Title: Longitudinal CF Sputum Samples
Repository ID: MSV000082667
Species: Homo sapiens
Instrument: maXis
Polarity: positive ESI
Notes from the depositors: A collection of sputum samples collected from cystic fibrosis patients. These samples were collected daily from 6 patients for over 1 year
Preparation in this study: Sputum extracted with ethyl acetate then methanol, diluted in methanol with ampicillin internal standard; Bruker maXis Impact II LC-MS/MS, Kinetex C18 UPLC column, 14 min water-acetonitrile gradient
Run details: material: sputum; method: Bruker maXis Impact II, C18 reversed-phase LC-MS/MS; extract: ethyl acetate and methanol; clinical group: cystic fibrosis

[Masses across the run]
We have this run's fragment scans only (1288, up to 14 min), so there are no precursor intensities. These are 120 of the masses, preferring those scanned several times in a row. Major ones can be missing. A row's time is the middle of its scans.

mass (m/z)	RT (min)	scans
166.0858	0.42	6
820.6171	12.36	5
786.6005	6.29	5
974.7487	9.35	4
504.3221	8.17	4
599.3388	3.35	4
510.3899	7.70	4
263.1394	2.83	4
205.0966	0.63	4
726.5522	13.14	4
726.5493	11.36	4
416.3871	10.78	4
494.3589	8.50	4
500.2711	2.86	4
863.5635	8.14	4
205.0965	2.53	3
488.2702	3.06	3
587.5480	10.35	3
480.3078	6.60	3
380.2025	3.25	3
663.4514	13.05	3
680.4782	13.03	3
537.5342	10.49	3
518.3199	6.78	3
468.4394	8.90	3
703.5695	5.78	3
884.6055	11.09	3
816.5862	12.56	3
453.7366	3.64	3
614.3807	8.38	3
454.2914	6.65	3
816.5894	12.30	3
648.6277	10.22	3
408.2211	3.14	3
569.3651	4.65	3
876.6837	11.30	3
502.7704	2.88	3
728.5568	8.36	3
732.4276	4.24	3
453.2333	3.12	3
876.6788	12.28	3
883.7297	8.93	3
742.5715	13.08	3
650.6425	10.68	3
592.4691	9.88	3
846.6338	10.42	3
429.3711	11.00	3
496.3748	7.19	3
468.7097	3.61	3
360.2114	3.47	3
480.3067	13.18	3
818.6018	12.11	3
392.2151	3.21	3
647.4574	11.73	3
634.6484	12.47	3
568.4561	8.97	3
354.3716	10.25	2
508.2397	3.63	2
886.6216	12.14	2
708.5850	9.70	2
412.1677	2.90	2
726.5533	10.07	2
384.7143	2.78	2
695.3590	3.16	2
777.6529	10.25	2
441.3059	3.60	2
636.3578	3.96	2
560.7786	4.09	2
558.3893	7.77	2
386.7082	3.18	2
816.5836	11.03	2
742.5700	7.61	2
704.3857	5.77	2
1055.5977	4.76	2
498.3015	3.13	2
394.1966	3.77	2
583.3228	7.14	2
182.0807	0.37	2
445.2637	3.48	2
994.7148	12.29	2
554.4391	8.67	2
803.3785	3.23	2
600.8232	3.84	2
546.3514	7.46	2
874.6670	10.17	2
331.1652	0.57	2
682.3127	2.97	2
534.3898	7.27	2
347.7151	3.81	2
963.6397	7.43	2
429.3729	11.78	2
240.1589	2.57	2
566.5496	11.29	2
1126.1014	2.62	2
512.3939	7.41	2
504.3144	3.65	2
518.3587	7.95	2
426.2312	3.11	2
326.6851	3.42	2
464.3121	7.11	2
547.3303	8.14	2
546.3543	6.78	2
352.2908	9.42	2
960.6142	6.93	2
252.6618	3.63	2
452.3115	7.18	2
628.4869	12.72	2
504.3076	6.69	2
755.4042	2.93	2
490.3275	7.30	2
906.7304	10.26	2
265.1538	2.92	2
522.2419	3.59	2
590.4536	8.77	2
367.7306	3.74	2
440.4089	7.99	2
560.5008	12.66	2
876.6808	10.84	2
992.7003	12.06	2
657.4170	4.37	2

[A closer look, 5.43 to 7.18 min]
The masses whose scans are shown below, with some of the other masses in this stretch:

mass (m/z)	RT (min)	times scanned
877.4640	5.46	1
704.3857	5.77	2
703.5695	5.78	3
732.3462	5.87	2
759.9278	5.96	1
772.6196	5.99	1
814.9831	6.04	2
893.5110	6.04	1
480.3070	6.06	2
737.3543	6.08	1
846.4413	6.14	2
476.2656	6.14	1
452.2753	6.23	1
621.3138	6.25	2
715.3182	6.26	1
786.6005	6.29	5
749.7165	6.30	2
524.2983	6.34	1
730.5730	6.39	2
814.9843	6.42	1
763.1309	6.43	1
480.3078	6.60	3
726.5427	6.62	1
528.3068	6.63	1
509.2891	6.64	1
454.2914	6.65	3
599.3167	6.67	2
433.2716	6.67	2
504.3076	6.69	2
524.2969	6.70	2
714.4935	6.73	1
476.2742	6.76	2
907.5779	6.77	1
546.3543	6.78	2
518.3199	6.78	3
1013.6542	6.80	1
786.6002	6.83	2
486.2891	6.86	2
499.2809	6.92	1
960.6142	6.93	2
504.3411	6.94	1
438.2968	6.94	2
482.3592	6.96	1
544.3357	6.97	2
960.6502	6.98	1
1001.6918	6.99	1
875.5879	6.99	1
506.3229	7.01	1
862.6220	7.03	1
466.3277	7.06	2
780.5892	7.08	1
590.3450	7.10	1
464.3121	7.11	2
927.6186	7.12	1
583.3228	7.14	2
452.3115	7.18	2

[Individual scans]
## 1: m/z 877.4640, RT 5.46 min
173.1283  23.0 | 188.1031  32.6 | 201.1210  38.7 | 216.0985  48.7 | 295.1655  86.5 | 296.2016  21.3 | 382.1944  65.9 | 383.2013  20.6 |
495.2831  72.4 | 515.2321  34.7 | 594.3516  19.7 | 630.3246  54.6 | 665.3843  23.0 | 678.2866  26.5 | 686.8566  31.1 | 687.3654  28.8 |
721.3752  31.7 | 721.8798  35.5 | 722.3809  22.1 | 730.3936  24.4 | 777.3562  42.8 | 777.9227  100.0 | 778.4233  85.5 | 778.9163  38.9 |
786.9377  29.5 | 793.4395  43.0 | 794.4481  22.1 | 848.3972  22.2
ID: Fragments with one fitting formula: 173.1283 C8H17N2O2+.

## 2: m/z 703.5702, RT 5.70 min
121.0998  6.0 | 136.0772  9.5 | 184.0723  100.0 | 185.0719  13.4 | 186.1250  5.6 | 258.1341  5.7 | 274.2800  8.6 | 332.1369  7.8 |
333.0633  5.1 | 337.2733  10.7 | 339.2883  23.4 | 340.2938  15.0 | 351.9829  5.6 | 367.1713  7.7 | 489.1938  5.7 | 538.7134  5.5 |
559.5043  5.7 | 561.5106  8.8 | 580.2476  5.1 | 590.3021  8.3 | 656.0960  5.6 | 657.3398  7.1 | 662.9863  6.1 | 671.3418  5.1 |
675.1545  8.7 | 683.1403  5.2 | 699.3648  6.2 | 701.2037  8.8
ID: SM 34:1;O2, C39H79N2O6P, [M+H]+; sphingomyelin by its class-specific fragments.

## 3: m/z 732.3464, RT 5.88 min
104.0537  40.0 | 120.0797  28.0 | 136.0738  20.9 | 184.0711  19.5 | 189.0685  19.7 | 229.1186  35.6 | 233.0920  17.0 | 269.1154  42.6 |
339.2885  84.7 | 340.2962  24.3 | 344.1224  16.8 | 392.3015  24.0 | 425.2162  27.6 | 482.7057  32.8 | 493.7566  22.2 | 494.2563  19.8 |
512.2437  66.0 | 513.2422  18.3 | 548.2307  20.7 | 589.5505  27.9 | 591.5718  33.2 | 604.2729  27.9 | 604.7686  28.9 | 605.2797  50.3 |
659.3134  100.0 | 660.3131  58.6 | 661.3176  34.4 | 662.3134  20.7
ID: C39H45F3N7O4+ fits the precursor's mass; [M+H]+ of C39H44F3N7O4. Structure not assigned.

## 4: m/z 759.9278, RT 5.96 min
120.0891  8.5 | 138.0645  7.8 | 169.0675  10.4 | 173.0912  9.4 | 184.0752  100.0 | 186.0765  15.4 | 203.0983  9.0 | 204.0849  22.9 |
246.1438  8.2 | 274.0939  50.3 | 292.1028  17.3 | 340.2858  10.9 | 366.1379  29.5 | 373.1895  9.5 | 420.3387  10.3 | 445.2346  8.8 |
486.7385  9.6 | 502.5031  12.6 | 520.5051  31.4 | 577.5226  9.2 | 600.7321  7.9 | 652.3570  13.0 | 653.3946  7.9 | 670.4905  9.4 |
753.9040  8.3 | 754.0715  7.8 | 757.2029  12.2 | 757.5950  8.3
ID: Fragments with one fitting formula: 173.0912 C7H13N2O3+.

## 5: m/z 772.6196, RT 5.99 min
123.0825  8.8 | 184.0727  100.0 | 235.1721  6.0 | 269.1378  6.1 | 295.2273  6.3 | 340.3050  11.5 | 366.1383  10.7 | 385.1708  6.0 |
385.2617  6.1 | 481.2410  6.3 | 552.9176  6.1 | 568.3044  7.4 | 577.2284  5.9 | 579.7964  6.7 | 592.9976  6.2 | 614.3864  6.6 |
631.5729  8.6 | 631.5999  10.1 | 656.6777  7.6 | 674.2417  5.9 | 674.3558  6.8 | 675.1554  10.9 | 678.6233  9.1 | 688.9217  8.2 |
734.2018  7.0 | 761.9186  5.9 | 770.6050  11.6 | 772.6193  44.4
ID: Precursor loses C2H8NO4P to 631.5999. Best ion formula, uncertain: C44H87NO7P+. Class: Glycerophospholipids.

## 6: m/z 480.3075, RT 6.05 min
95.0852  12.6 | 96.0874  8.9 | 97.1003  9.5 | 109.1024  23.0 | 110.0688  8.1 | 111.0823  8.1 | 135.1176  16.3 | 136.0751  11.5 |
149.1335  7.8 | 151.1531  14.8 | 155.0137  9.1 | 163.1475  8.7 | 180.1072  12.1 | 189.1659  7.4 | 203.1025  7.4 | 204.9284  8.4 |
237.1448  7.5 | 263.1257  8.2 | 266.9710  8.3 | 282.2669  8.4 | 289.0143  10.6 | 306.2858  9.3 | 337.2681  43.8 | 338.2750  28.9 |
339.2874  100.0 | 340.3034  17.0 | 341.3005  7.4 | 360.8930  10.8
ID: Level 3: LPE 18:1 | C23H46NO7P | [M+H]+.

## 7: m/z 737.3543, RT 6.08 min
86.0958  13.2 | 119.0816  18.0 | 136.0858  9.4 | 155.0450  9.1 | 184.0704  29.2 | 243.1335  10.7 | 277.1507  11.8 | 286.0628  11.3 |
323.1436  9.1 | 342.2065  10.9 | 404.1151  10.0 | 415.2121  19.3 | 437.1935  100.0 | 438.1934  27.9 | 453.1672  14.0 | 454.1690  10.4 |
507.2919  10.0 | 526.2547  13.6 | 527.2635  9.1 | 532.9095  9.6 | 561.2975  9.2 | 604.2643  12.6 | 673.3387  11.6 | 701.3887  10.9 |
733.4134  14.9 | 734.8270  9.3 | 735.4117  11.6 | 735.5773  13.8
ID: Precursor loses CH2O2 + H2O to 673.3387. Fragments with one fitting formula: 155.0450 C6H7N2O3+, 119.0816 C4H11N2O2+, 86.0958 C5H12N+.

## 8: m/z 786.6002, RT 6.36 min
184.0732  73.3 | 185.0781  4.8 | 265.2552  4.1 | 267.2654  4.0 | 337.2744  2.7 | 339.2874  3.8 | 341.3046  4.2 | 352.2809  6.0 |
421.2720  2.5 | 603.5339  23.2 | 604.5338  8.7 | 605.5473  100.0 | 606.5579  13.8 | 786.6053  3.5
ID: PC 36:2, C44H84NO8P, [M+H]+; phosphatidylcholine by its class-specific fragments. Only the total of carbons and double bonds is known.

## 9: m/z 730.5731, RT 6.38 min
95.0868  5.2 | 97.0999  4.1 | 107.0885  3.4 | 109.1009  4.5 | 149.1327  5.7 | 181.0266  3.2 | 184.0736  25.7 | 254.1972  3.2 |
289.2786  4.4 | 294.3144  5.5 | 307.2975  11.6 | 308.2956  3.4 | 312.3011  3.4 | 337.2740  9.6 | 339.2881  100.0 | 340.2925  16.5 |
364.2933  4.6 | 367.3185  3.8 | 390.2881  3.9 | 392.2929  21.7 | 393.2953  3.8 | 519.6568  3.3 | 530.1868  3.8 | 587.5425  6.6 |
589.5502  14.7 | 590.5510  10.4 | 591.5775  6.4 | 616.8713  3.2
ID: Composition C41H81NO7P+; not identified further.

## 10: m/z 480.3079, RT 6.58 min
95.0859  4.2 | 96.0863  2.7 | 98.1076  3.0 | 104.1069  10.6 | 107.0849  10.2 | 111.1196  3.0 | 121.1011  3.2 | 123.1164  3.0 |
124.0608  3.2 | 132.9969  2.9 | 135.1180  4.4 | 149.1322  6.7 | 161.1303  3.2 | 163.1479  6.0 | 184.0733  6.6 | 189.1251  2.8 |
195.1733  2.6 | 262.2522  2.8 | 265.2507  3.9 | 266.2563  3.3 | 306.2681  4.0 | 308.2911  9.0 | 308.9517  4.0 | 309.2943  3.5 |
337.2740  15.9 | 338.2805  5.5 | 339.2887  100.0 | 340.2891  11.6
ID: Composition C23H47NO7P+; not identified further.

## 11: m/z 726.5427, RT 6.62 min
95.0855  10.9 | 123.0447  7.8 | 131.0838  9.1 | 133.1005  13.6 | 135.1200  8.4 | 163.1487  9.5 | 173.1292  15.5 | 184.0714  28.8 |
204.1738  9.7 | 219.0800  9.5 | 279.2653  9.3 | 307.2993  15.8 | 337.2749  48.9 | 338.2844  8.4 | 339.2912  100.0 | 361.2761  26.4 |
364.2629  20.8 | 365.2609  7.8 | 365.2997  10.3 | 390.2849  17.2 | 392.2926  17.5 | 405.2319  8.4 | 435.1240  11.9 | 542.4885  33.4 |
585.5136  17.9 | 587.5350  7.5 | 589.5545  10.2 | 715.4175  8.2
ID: C41H77NO7P+; most likely C41H76NO7P as [M+H]+. No structure assigned. This scan alone may not settle the call.

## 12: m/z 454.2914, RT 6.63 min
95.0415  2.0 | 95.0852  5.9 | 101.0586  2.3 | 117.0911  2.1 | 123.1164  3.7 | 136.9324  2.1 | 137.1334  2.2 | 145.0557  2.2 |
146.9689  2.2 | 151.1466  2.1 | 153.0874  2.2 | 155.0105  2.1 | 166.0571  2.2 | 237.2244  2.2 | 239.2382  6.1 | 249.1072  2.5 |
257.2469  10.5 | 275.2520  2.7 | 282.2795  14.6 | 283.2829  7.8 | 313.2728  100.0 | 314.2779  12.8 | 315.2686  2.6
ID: LPE 16:0, C21H44NO7P, [M+H]+; lysophosphatidylethanolamine by its class-specific fragments.

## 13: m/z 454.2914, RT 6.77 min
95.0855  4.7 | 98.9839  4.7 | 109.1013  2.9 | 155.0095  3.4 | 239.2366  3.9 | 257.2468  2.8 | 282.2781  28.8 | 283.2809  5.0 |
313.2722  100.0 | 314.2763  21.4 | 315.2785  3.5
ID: [M+H]+ of LPE 16:0, C21H44NO7P (rule-based lipid annotation). Branching and the place of the chain on the backbone are not determined.

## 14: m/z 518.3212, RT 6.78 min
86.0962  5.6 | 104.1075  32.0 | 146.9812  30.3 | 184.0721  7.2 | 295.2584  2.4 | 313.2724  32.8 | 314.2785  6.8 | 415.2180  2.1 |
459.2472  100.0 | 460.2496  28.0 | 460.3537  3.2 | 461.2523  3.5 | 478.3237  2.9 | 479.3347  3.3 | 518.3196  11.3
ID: [M+Na]+ of LPC 16:0, C24H50NO7P.

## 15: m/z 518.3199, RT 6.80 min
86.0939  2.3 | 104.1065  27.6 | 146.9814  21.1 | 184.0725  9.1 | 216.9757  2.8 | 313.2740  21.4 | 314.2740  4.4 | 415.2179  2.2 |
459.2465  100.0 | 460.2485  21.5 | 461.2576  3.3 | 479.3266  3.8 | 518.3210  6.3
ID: Level 3: C24H50NO7P | [M+Na]+ | LPC 16:0 or isomer. The spectrum gives chain length, not branching or attachment site.

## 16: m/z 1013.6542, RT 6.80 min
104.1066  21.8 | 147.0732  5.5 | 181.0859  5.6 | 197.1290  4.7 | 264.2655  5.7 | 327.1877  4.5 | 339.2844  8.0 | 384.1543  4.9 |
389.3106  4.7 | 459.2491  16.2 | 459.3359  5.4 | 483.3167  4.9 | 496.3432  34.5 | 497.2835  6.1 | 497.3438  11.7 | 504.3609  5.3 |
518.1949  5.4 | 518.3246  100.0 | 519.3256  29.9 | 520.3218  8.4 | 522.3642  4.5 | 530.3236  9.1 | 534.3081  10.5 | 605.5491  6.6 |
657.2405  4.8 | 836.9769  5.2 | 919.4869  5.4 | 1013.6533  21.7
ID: Appears at about the same time as scan 14, and the two masses fit one molecule, C24H50NO7P, as [M+Na]+ there and [2M+Na]+ here. That would make the ion C48H100N2NaO14P2+.

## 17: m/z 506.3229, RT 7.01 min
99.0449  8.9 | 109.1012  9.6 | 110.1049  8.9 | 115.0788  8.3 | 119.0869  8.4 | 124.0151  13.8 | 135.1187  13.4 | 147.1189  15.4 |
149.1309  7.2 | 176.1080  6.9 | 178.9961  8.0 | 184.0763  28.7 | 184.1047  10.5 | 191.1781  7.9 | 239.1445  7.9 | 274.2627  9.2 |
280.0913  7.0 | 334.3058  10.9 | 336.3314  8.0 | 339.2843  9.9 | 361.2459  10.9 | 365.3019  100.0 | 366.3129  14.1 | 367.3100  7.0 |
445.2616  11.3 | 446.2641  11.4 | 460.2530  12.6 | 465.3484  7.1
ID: Composition C25H49NO7P+; not identified further. This scan alone may not settle the call.

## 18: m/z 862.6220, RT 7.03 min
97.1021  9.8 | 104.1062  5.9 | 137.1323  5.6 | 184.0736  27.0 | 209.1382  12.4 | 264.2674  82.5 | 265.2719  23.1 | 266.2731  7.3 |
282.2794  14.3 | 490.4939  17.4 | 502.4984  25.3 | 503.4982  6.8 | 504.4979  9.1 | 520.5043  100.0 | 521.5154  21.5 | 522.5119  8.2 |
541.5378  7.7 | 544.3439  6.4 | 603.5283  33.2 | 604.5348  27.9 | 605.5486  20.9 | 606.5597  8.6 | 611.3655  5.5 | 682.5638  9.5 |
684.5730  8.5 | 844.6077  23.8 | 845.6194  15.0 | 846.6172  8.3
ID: Composition C46H88NO13+; not identified further.

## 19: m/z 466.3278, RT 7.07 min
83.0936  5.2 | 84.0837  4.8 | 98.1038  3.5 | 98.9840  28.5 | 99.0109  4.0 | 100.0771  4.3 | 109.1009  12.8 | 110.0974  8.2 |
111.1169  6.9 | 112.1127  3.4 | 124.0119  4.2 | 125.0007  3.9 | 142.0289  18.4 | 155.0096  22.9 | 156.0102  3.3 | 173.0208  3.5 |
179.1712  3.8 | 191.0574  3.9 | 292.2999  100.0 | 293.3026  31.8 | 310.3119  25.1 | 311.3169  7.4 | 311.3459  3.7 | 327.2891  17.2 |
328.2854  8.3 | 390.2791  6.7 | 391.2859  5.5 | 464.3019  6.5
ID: Probably LPE O-18:1, C23H48NO6P, as [M+H]+.

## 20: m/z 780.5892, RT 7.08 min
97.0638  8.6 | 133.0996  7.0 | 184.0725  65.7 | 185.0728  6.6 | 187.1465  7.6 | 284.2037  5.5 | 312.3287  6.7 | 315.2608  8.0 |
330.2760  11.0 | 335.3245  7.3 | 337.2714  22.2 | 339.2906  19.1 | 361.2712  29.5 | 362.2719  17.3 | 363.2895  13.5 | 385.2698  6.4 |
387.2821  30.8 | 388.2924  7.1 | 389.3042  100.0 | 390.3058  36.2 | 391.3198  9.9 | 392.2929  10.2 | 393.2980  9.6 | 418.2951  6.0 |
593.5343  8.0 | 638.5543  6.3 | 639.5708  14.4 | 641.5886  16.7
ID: Precursor loses C2H8NO4P to 639.5708. Best ion formula, uncertain: C45H83NO7P+. This scan alone may not settle the call.

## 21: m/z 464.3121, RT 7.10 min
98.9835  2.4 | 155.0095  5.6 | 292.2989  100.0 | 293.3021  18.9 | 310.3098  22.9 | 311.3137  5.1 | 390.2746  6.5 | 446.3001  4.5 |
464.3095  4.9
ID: C23H46NO6P, seen as [M+H]+: LPE O-18:2. The chain is known only by its carbons and double bonds.

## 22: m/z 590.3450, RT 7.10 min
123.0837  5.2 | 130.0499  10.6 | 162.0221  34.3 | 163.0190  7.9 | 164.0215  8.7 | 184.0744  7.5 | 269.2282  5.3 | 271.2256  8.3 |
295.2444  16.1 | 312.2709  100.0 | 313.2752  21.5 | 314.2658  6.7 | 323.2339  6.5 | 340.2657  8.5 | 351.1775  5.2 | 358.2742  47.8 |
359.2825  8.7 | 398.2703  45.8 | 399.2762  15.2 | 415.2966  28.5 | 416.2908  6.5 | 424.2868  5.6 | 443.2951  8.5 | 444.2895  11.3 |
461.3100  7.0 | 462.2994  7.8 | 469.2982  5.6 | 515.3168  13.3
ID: C28H52N3O8S+; most likely C28H51N3O8S as [M+H]+. No structure assigned.

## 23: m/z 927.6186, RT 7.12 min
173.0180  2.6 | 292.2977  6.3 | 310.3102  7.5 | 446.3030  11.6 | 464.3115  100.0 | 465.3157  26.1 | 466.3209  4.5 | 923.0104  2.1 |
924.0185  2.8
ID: Comes out with scan 21, and together they fit one molecule, C23H46NO6P, as [M+H]+ there and [2M+H]+ here. The ion is then C46H93N2O12P2+.

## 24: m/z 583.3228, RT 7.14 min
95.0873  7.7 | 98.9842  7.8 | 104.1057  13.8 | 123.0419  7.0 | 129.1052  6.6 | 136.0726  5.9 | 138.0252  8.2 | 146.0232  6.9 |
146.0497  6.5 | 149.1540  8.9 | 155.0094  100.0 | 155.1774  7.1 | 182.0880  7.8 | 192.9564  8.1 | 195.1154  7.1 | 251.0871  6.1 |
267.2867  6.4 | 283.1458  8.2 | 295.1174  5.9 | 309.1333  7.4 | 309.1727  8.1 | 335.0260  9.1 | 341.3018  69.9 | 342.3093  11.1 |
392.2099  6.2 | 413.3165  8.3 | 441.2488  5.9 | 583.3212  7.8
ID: Best ion formula, uncertain: C27H52O11P+. This scan alone may not settle the call.

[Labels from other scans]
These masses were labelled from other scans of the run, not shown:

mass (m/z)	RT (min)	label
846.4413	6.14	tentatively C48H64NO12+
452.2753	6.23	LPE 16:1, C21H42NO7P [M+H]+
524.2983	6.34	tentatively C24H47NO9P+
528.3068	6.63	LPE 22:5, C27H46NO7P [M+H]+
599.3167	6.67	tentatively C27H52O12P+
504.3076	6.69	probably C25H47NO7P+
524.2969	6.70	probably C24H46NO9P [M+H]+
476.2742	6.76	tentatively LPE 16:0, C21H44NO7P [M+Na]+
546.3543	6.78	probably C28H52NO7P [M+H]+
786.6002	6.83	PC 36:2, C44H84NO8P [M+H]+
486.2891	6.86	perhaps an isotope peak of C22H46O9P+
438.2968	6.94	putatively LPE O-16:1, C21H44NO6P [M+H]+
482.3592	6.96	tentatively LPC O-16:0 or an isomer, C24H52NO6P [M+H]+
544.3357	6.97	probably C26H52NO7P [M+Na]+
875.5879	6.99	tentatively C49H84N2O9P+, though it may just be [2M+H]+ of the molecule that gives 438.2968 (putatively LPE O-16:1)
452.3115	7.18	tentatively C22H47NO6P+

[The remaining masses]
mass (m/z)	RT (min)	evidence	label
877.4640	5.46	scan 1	unknown
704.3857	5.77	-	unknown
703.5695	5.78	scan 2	SM 34:1;O2, C39H79N2O6P [M+H]+
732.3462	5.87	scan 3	probably C39H44F3N7O4 [M+H]+
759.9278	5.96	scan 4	unknown
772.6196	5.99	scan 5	tentatively C44H87NO7P+
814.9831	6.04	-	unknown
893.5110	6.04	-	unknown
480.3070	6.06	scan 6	LPE 18:1, C23H46NO7P [M+H]+
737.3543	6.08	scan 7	unknown
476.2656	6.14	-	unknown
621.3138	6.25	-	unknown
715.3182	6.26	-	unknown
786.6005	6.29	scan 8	PC 36:2, C44H84NO8P [M+H]+
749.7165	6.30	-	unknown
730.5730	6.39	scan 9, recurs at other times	C41H81NO7P+ (perhaps background, or a peak's tail)
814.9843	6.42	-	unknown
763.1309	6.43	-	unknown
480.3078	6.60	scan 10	C23H47NO7P+
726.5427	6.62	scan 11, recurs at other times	probably C41H76NO7P [M+H]+ (perhaps background, or a peak's tail)
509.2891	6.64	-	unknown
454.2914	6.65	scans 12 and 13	LPE 16:0, C21H44NO7P [M+H]+
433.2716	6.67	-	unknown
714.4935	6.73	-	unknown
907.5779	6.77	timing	probably [2M+H]+ of the molecule that gives 476.2742 (tentatively LPE 16:0)
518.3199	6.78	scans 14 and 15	LPC 16:0, C24H50NO7P [M+Na]+
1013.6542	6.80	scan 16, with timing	probably [2M+Na]+ of the molecule that gives 518.3199 (LPC 16:0)
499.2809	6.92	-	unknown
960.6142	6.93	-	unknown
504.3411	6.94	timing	probably [M+Na]+ of the molecule that gives 482.3592 (tentatively LPC O-16:0 or an isomer)
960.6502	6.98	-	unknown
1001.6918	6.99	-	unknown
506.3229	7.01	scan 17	probably C25H49NO7P+
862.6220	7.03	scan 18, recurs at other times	probably C46H88NO13+ (perhaps background, or a peak's tail)
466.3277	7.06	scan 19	likely LPE O-18:1, C23H48NO6P [M+H]+
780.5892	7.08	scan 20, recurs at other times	tentatively C45H83NO7P+ (perhaps background, or a peak's tail)
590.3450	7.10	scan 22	probably C28H51N3O8S [M+H]+
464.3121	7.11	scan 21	putatively LPE O-18:2, C23H46NO6P [M+H]+
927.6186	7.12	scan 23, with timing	probably [2M+H]+ of the molecule that gives 464.3121 (putatively LPE O-18:2)
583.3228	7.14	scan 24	tentatively C27H52O11P+

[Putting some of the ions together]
- At 6.76 min, 2 masses probably come from one molecule, tentatively LPE 16:0 (C21H44NO7P): 476.2742 [M+Na]+ and 907.5779 [2M+H]+.
- At 6.78 min, 2 masses probably come from one molecule, LPC 16:0 (C24H50NO7P): 518.3199 [M+Na]+ and 1013.6542 [2M+Na]+.
- At 6.96 min, 2 masses probably come from one molecule, tentatively LPC O-16:0 or an isomer (C24H52NO6P): 482.3592 [M+H]+ and 504.3411 [M+Na]+.
- At 7.11 min, 2 masses probably come from one molecule, putatively LPE O-18:2 (C23H46NO6P): 464.3121 [M+H]+ and 927.6186 [2M+H]+.